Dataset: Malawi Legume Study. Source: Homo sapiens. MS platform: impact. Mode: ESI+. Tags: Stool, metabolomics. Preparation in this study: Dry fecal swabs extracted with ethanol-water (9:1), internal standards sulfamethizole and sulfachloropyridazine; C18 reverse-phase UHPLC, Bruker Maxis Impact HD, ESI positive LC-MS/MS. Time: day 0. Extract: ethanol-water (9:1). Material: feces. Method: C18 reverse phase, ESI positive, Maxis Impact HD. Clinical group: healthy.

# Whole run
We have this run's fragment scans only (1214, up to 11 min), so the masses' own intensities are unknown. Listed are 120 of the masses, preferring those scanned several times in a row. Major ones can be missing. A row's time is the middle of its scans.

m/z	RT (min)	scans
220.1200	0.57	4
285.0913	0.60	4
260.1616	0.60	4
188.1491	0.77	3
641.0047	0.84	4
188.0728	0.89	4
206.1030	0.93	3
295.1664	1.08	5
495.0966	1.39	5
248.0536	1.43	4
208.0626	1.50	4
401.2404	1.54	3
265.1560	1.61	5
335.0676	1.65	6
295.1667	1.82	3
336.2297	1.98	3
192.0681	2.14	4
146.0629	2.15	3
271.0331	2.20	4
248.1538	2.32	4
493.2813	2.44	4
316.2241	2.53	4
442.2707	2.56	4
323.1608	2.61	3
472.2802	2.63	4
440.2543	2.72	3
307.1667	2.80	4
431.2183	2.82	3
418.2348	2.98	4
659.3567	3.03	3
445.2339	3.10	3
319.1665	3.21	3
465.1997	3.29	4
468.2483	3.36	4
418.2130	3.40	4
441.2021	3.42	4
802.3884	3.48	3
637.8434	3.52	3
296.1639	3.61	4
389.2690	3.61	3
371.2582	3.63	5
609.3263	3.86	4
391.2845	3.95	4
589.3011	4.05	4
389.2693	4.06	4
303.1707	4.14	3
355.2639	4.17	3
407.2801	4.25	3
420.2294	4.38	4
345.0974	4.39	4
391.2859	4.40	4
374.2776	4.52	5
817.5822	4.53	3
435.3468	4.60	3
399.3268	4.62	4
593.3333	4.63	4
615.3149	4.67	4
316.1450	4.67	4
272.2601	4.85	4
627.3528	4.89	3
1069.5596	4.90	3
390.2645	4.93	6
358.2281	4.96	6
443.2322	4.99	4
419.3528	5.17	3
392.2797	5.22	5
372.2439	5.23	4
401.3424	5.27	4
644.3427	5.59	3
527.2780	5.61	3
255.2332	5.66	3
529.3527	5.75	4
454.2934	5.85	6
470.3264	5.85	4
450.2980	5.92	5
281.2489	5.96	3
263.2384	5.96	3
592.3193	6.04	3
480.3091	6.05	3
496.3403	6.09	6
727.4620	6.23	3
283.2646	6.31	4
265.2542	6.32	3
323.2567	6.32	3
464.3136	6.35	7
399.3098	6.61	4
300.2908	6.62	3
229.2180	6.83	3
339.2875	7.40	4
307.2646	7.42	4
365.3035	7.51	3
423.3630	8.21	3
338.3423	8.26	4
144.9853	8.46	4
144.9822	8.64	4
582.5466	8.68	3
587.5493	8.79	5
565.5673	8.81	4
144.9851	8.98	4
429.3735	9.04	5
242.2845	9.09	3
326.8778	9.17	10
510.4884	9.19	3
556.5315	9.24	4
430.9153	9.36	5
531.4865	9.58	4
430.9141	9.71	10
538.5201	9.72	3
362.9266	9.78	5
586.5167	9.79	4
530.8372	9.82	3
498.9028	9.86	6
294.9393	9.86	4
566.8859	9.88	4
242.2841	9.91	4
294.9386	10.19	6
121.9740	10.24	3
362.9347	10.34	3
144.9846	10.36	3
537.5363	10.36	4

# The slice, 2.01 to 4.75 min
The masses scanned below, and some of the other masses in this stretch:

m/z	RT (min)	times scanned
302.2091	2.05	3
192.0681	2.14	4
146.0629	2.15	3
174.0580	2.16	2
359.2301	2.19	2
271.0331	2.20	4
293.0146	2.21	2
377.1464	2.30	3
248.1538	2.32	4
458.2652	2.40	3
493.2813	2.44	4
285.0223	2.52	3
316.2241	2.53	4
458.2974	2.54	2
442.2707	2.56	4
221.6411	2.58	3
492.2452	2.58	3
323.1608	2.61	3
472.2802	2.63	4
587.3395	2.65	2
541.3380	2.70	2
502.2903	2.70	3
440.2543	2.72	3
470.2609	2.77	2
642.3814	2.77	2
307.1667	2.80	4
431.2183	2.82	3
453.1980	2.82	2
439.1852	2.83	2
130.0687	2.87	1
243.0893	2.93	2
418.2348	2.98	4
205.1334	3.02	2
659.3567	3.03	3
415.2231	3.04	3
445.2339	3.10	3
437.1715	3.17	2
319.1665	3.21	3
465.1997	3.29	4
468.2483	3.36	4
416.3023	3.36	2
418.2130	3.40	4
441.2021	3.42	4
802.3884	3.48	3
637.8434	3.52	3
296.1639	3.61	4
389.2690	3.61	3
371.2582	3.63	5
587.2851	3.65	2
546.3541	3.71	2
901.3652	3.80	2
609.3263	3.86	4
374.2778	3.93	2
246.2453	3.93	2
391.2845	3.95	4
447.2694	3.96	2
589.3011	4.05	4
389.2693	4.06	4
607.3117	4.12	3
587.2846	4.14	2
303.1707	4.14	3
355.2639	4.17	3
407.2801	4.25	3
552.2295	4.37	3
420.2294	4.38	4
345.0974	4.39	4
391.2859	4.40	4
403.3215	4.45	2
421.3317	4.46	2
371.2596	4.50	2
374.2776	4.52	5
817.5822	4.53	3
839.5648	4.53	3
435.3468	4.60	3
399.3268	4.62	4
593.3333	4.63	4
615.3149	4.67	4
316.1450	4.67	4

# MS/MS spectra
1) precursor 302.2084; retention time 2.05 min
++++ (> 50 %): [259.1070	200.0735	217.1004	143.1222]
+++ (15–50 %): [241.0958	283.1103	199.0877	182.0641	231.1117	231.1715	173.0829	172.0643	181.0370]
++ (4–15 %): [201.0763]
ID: Tentative composition C14H28N3O4+. This spectrum alone may not be enough to confirm it. Much of the strong signal is not assigned to this ion.

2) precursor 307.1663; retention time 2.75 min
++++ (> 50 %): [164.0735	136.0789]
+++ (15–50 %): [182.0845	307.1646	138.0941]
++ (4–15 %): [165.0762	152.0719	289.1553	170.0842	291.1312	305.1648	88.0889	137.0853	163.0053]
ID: Tentative composition C16H23N2O4+. A better scan would help confirm this. Much of the strong signal is not assigned to this ion.

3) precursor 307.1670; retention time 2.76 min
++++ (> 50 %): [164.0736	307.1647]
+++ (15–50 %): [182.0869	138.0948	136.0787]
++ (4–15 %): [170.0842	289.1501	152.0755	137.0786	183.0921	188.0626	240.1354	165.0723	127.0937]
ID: Tentative composition C16H23N2O4+. A better scan would help confirm this. Much of the strong signal is not assigned to this ion.

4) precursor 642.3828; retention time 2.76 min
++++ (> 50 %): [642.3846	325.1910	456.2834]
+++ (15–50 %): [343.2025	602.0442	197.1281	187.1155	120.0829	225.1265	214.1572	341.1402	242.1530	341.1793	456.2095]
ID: Ion C29H52N7O9+, likely [M+H]+ of C29H51N7O9; structure open. A better scan would help confirm this. (p = 0.87).
Peak formulas, by exact mass: 642.3846 C29H52N7O9+ (precursor); 456.2095 C19H30N5O8+; 343.2025 C20H27N2O3+; 325.1910 C20H25N2O2+; 242.1530 C16H20NO+; 225.1265 C16H17O+; 197.1281 C10H17N2O2+

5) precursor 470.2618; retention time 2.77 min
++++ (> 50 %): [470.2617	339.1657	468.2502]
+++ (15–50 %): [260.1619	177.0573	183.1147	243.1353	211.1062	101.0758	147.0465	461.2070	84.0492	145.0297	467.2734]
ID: Tentative composition C26H36N3O5+. A better scan would help confirm this.

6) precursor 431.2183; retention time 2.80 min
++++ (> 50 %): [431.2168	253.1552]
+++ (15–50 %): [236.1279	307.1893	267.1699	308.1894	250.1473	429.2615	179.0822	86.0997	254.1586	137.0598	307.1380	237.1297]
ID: Tentative composition C23H31N2O6+.

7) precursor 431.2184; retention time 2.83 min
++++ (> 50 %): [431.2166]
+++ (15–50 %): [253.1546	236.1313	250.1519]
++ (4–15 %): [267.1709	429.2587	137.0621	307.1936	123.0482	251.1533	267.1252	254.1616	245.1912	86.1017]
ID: Tentative composition C23H31N2O6+. (p = 0.59).
Peak formulas, by exact mass: 431.2166 C23H31N2O6+ (precursor); 267.1709 C14H23N2O3+; 254.1616 C10H24NO6+; 253.1546 C13H21N2O3+; 251.1533 C17H19N2+; 245.1912 C17H25O+

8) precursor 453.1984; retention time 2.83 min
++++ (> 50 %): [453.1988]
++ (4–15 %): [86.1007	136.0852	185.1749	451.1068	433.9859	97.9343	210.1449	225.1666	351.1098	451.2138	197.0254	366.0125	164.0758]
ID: Tentative composition C23H30N2NaO6+. Another ion of the same compound would help confirm this.

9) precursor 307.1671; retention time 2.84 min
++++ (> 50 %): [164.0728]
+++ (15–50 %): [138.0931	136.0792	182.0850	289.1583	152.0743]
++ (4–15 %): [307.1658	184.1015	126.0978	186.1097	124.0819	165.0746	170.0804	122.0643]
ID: Tentative composition C16H23N2O4+. A better scan would help confirm this. Much of the strong signal is not assigned to this ion.

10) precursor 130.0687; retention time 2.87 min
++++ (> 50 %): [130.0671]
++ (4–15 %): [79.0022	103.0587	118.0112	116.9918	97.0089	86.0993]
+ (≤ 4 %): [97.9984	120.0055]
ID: Tentative composition C6H12NS+.

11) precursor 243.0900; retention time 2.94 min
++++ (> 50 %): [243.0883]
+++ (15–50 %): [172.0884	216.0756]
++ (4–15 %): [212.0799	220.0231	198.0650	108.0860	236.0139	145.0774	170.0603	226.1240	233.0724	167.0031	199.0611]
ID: Composition C12H11N4O2+; not identified further. A better scan would help confirm this.

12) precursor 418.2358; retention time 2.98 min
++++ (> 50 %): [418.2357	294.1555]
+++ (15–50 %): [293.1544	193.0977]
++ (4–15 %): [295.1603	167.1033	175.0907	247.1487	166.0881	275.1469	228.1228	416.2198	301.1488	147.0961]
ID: Tentative composition C23H28N7O+.

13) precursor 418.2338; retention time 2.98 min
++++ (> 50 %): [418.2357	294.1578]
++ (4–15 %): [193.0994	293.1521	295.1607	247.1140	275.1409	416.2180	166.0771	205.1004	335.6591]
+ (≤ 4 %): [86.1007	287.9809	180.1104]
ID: Ion C23H28N7O+, likely [M+H]+ of C23H27N7O; structure open. A better scan would help confirm this. (p = 0.70).
Candidates for C23H27N7O [M+H]+, with the chance of each: O=C1NCC2(CCCC2)n2c1cc1cnc(Nc3ccc(N4CCCCC4)cn3)nc12: 0.13; [C-]#[N+]c1c(C2CCNCC2)cc(Nc2cc(C)[nH]n2)nc1NCCOc1ccccc1: 0.05; none of these: 0.82
Peak formulas, by exact mass: 418.2357 C23H28N7O+ (precursor); 293.1521 C16H17N6+; 205.1004 C16H13+

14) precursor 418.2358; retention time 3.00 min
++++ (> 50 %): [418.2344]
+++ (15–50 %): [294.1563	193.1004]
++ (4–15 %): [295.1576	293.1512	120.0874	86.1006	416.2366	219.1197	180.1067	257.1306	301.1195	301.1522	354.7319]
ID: Tentative composition C23H28N7O+. A better scan would help confirm this.

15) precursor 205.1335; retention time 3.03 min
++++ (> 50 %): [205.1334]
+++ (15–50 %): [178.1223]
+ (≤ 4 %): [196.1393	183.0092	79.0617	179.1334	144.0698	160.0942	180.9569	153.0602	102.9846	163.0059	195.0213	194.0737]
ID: Tentative composition C12H17N2O+.

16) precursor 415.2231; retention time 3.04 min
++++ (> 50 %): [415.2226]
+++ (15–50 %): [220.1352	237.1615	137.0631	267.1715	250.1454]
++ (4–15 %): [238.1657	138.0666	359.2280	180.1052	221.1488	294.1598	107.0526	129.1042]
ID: Ion C23H31N2O5+, likely [M+H]+ of C23H30N2O5; structure open. A better scan would help confirm this. (p = 0.93).
Candidates for C23H30N2O5 [M+H]+, with the chance of each: COc1cc(CCC(=O)NCCCCNC(=O)CCc2ccc(O)cc2)ccc1O (in silico): 0.18; none of these: 0.82
Peak formulas, by exact mass: 415.2226 C23H31N2O5+ (precursor); 267.1715 C14H23N2O3+; 250.1454 C14H20NO3+; 237.1615 C13H21N2O2+; 221.1488 C9H21N2O4+

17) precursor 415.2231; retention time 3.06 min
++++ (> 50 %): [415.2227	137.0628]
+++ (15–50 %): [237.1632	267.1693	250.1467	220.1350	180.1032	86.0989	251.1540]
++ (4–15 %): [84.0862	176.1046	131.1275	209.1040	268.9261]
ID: Ion C23H31N2O5+, likely [M+H]+ of C23H30N2O5; structure open. A better scan would help confirm this. (p = 0.93).
Candidates for C23H30N2O5 [M+H]+, with the chance of each: COc1cc(CCC(=O)NCCCCNC(=O)CCc2ccc(O)cc2)ccc1O (in silico): 0.18; none of these: 0.82
Peak formulas, by exact mass: 415.2227 C23H31N2O5+ (precursor); 267.1693 C14H23N2O3+; 251.1540 C17H19N2+; 237.1632 C18H21+; 220.1350 C13H18NO2+; 180.1032 C10H14NO2+

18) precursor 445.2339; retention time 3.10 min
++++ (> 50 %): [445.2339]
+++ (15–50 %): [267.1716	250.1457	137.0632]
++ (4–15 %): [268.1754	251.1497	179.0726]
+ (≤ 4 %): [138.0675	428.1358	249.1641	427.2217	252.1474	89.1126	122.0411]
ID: Tentatively JBIR-94, COc1cc(CCC(=O)NCCCCNC(=O)CCc2ccc(O)c(OC)c2)ccc1O (C24H32N2O6, [M+H]+). (p = 0.67).
Candidates for C24H32N2O6 [M+H]+, with the chance of each: JBIR-94, COc1cc(CCC(=O)NCCCCNC(=O)CCc2ccc(O)c(OC)c2)ccc1O: 0.67; none of these: 0.33
Peak formulas, by exact mass: 445.2339 C24H33N2O6+ (precursor); 267.1716 C14H23N2O3+; 250.1457 C14H20NO3+; 249.1641 C19H21+

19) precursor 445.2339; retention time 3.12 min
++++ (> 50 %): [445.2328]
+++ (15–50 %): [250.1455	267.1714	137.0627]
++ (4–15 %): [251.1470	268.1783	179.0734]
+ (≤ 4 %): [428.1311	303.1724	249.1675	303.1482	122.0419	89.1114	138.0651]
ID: Tentatively JBIR-94, COc1cc(CCC(=O)NCCCCNC(=O)CCc2ccc(O)c(OC)c2)ccc1O (C24H32N2O6, [M+H]+). (p = 0.65).
Candidates for C24H32N2O6 [M+H]+, with the chance of each: JBIR-94, COc1cc(CCC(=O)NCCCCNC(=O)CCc2ccc(O)c(OC)c2)ccc1O: 0.65; none of these: 0.35
Peak formulas, by exact mass: 445.2328 C24H33N2O6+ (precursor); 267.1714 C14H23N2O3+; 250.1455 C14H20NO3+

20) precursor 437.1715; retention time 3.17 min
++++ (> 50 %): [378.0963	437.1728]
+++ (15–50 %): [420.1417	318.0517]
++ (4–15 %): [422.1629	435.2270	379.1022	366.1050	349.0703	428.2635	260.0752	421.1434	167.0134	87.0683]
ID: Tentative composition C24H25N2O6+. A better scan would help confirm this. (p = 0.68).
Peak formulas, by exact mass: 437.1728 C24H25N2O6+ (precursor); 420.1417 C24H22NO6+ loss of NH3; 378.0963 C21H16NO6+ loss of C3H9N; 349.0703 C20H13O6+ loss of C4H12N2

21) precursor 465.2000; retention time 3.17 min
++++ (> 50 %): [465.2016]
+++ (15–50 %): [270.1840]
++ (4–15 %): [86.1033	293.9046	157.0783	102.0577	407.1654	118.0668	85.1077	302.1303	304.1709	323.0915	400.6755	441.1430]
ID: Tentative composition C24H30N2NaO6+. Another ion of the same compound would help confirm this.

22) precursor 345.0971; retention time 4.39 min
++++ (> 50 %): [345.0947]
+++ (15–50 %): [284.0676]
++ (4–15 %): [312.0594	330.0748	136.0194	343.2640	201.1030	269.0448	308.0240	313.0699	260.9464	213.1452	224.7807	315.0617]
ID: Ion C18H17O7+, likely [M+H]+ of C18H16O7; structure open.

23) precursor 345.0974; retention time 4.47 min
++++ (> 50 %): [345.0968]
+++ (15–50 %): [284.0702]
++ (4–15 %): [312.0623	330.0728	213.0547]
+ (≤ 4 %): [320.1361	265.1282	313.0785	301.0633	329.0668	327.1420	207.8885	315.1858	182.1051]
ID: Ion C18H17O7+, likely [M+H]+ of C18H16O7; structure open.

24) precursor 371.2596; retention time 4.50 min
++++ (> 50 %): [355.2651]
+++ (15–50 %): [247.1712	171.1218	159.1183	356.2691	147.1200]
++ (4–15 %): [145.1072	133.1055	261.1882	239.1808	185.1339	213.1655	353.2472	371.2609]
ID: Composition C24H35O3+; not identified further. A better scan would help confirm this.

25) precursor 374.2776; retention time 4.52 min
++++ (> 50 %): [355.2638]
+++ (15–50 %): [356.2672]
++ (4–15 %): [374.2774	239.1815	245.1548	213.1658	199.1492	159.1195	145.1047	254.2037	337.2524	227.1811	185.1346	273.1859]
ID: Candidate ion formulas, none certain: C22H36N3O2+ 0.25.

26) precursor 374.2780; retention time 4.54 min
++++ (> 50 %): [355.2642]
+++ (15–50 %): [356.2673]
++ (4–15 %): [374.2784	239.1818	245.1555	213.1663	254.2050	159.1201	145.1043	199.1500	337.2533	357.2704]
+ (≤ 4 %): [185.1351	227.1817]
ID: Candidate ion formulas, none certain: C22H36N3O2+ 0.26.

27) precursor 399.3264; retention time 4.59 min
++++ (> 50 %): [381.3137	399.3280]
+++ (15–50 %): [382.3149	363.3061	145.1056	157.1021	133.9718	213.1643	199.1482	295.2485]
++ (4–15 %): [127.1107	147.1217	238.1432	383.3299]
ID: Composition C27H43O2+; not identified further. May be an in-source fragment. (p = 0.99).
Peak formulas, by exact mass: 399.3280 C27H43O2+ (precursor); 381.3137 C27H41O+ loss of H2O; 363.3061 C27H39+ loss of 2 H2O; 213.1643 C16H21+; 199.1482 C15H19+; 157.1021 C12H13+; 127.1107 C8H15O+

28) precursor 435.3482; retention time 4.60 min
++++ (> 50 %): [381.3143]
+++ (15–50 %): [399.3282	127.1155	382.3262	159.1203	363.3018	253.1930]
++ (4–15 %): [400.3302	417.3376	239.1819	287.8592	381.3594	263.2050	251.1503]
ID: Composition C27H47O4+; not identified further. (p = 0.93).
Peak formulas, by exact mass: 417.3376 C27H45O3+ loss of H2O; 399.3282 C27H43O2+ loss of 2 H2O; 381.3143 C27H41O+ loss of 3 H2O

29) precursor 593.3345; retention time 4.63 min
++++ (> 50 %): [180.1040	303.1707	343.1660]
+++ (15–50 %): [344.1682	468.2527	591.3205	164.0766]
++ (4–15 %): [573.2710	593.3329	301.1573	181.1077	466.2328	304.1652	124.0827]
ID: Composition C33H45N4O6+; not identified further. (p = 0.98).
Peak formulas, by exact mass: 593.3329 C33H45N4O6+ (precursor); 466.2328 C26H32N3O5+; 343.1660 C19H23N2O4+; 304.1652 C16H22N3O3+; 303.1707 C17H23N2O3+

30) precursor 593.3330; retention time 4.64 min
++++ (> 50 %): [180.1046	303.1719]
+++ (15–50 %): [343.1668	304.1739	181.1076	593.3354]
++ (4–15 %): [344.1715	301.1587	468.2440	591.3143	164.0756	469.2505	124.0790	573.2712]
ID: Ion C33H45N4O6+, likely [M+H]+ of C33H44N4O6; structure open. (p = 0.98).
Candidates for C33H44N4O6 [M+H]+, with the chance of each: Urobilinogen, CCC1=C(C)C(Cc2[nH]c(Cc3[nH]c(CC4NC(=O)C(C)=C4CC)c(C)c3CCC(=O)O)c(CCC(=O)O)c2C)NC1=O: 0.47; CCC1=C(C)C(Cc2[nH]c(Cc3[nH]c(CC4NC(=O)C(CC)=C4C)c(C)c3CCC(=O)O)c(CCC(=O)O)c2C)NC1=O: 0.14; none of these: 0.39
Peak formulas, by exact mass: 593.3354 C33H45N4O6+ (precursor); 469.2505 C30H33N2O3+; 303.1719 C17H23N2O3+; 301.1587 C22H21O+

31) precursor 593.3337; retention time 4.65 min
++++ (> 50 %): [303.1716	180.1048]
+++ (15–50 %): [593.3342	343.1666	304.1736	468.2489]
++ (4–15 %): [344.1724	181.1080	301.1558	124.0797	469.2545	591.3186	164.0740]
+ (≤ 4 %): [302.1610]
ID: Ion C33H45N4O6+, likely [M+H]+ of C33H44N4O6; structure open. (p = 0.99). Likely class: Tetrapyrroles and derivatives.
Candidates for C33H44N4O6 [M+H]+, with the chance of each: Urobilinogen, CCC1=C(C)C(Cc2[nH]c(Cc3[nH]c(CC4NC(=O)C(C)=C4CC)c(C)c3CCC(=O)O)c(CCC(=O)O)c2C)NC1=O: 0.47; CCC1=C(C)C(Cc2[nH]c(Cc3[nH]c(CC4NC(=O)C(CC)=C4C)c(C)c3CCC(=O)O)c(CCC(=O)O)c2C)NC1=O: 0.14; none of these: 0.39
Peak formulas, by exact mass: 593.3342 C33H45N4O6+ (precursor); 468.2489 C26H34N3O5+; 343.1666 C19H23N2O4+; 303.1716 C17H23N2O3+; 301.1558 C17H21N2O3+

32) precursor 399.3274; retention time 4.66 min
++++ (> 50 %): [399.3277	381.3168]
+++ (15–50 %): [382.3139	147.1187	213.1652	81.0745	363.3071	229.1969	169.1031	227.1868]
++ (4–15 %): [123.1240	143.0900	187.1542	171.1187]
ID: Tentative composition C27H43O2+.

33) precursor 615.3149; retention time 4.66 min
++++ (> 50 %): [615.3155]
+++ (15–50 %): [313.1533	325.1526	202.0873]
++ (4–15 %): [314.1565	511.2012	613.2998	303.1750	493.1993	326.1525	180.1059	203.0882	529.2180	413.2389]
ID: Comes out with scan 30, and the two masses fit one molecule, C33H44N4O6, as [M+H]+ there and [M+Na]+ here. Tentatively Urobilinogen, CCC1=C(C)C(Cc2[nH]c(Cc3[nH]c(CC4NC(=O)C(C)=C4CC)c(C)c3CCC(=O)O)c(CCC(=O)O)c2C)NC1=O (C33H44N4O6, [M+Na]+). (p = 0.65).
Candidates for C33H44N4O6 [M+Na]+, with the chance of each: Urobilinogen, CCC1=C(C)C(Cc2[nH]c(Cc3[nH]c(CC4NC(=O)C(C)=C4CC)c(C)c3CCC(=O)O)c(CCC(=O)O)c2C)NC1=O: 0.65; CCC1=C(C)C(Cc2[nH]c(Cc3[nH]c(CC4NC(=O)C(CC)=C4C)c(C)c3CCC(=O)O)c(CCC(=O)O)c2C)NC1=O: 0.09; none of these: 0.26
Peak formulas, by exact mass: 615.3155 C33H44N4NaO6+ (precursor); 303.1750 C22H23O+; 202.0873 C12H12NO2+

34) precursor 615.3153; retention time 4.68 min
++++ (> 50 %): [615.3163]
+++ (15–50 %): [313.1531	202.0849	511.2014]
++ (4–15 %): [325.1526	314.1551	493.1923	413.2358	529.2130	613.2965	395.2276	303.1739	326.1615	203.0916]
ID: Appears at about the same time as scan 30, and the two masses fit one molecule, C33H44N4O6, as [M+H]+ there and [M+Na]+ here. Tentatively Urobilinogen, CCC1=C(C)C(Cc2[nH]c(Cc3[nH]c(CC4NC(=O)C(C)=C4CC)c(C)c3CCC(=O)O)c(CCC(=O)O)c2C)NC1=O (C33H44N4O6, [M+Na]+). (p = 0.63).
Candidates for C33H44N4O6 [M+Na]+, with the chance of each: Urobilinogen, CCC1=C(C)C(Cc2[nH]c(Cc3[nH]c(CC4NC(=O)C(C)=C4CC)c(C)c3CCC(=O)O)c(CCC(=O)O)c2C)NC1=O: 0.63; CCC1=C(C)C(Cc2[nH]c(Cc3[nH]c(CC4NC(=O)C(CC)=C4C)c(C)c3CCC(=O)O)c(CCC(=O)O)c2C)NC1=O: 0.07; none of these: 0.30

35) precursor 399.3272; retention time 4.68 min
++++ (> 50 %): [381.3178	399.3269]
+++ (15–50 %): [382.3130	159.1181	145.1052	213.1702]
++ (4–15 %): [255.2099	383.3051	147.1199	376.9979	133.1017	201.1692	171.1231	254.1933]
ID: Composition C27H43O2+; not identified further. (p = 0.90). Likely class: Steroids and steroid derivatives.
Candidates, with the chance of each: CCCCC#CC(C)(O)C1CCC2C3CC=C4CC(O)CCC4(C)C3CCC21C as [M+H]+: 0.10; Secalciferol, C=C1CCC(O)CC1=CC=C1CCCC2(C)C1CCC2C(C)CCC(O)C(C)(C)O as [M+H-H2O]+: 0.05; CC1CC(CC(C)C2CCC3C4CC=C5CCCCC5(C)C4CCC23C)OC1=O as [M+H]+: 0.04; 24-keto-25dehydrocholesterol, C=C(C)C(=O)CCC(C)C1CCC2C3CC=C4CC(O)CCC4(C)C3CCC12C as [M+H]+: 0.04; CC(C)C(=O)C=CC(C)C1CCC2C3CC=C4CCC(O)CC4(C)C3CCC12C as [M+H]+: 0.04; none of these: 0.73
Peak formulas, by exact mass: 399.3269 C27H43O2+ (precursor); 381.3178 C27H41O+ loss of H2O; 255.2099 C19H27+; 159.1181 C12H15+; 133.1017 C10H13+

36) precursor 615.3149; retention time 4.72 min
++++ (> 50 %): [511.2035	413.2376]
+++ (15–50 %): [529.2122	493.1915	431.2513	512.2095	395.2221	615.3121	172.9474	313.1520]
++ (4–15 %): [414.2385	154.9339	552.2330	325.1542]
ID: Appears at about the same time as scan 30, and together they fit one molecule, C33H44N4O6, as [M+H]+ there and [M+Na]+ here. The ion is then C33H44N4NaO6+.

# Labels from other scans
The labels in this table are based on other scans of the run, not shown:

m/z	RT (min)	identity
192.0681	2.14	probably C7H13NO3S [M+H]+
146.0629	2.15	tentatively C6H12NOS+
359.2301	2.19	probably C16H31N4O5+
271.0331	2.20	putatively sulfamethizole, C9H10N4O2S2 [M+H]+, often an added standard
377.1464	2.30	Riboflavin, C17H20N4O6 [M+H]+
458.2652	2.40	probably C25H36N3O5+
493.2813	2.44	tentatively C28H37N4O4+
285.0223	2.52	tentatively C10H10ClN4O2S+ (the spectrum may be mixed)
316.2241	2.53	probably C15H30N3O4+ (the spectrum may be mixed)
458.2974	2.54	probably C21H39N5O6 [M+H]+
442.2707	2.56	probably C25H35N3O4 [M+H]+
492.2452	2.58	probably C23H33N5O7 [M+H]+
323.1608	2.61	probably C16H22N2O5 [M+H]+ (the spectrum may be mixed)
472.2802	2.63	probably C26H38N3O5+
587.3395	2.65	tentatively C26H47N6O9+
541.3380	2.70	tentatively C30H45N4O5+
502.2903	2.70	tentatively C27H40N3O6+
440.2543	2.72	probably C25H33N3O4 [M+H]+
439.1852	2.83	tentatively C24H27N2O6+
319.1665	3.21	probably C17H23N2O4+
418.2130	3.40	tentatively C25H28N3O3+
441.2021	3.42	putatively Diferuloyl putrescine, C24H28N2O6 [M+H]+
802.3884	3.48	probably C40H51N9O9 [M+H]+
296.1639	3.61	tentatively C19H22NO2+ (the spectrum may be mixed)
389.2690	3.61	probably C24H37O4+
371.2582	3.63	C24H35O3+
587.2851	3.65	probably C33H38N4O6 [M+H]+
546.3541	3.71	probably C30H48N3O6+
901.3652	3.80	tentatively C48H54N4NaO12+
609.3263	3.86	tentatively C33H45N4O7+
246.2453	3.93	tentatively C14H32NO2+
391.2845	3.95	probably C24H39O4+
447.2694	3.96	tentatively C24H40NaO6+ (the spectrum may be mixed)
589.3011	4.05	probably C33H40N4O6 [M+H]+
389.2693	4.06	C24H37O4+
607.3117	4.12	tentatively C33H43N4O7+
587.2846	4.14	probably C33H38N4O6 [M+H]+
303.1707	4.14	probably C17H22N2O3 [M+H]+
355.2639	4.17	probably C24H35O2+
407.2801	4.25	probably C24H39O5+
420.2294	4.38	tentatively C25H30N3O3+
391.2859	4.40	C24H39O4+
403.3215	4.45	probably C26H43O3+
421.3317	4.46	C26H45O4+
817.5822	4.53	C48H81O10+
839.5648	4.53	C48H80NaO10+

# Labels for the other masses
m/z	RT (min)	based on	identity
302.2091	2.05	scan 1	tentatively C14H28N3O4+ (the spectrum may be mixed)
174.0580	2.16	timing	probably [M+H-H2O]+ of the molecule that gives 192.0681 (C7H13NO3S)
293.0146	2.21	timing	probably [M+Na]+ of the molecule that gives 271.0331 (putatively sulfamethizole), often an added standard
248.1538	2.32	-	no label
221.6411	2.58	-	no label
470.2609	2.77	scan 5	tentatively C26H36N3O5+
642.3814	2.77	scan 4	probably C29H51N7O9 [M+H]+
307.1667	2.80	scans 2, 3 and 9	tentatively C16H23N2O4+ (the spectrum may be mixed)
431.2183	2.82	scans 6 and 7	tentatively C23H31N2O6+
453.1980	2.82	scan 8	tentatively C23H30N2NaO6+
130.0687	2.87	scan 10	tentatively C6H12NS+
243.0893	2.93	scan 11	probably C12H11N4O2+
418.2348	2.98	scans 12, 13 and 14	probably C23H27N7O [M+H]+
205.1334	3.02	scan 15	tentatively C12H17N2O+
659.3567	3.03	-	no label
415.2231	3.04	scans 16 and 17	probably C23H30N2O5 [M+H]+
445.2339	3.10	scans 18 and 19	tentatively JBIR-94, C24H32N2O6 [M+H]+
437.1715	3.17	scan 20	tentatively C24H25N2O6+
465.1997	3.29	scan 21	tentatively C24H30N2NaO6+
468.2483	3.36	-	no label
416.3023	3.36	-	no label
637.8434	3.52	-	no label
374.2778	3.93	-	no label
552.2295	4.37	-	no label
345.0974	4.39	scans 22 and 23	probably C18H16O7 [M+H]+
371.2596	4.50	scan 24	probably C24H35O3+
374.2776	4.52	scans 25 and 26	no label
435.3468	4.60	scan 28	C27H47O4+
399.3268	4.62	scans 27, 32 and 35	C27H43O2+
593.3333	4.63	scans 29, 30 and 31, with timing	probably [M+H]+ of the molecule that gives 615.3149 (tentatively Urobilinogen)
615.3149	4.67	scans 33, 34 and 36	tentatively Urobilinogen, C33H44N4O6 [M+Na]+
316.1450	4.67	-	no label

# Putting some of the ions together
- At 2.14 min, 2 masses probably come from one molecule, C7H13NO3S: 192.0681 [M+H]+ and 174.0580 [M+H-H2O]+.
- At 2.20 min, 2 masses probably come from one molecule, putatively sulfamethizole (C9H10N4O2S2), often an added standard: 271.0331 [M+H]+ and 293.0146 [M+Na]+.
- At 4.67 min, 2 masses probably come from one molecule, tentatively Urobilinogen (C33H44N4O6): 615.3149 [M+Na]+ and 593.3333 [M+H]+.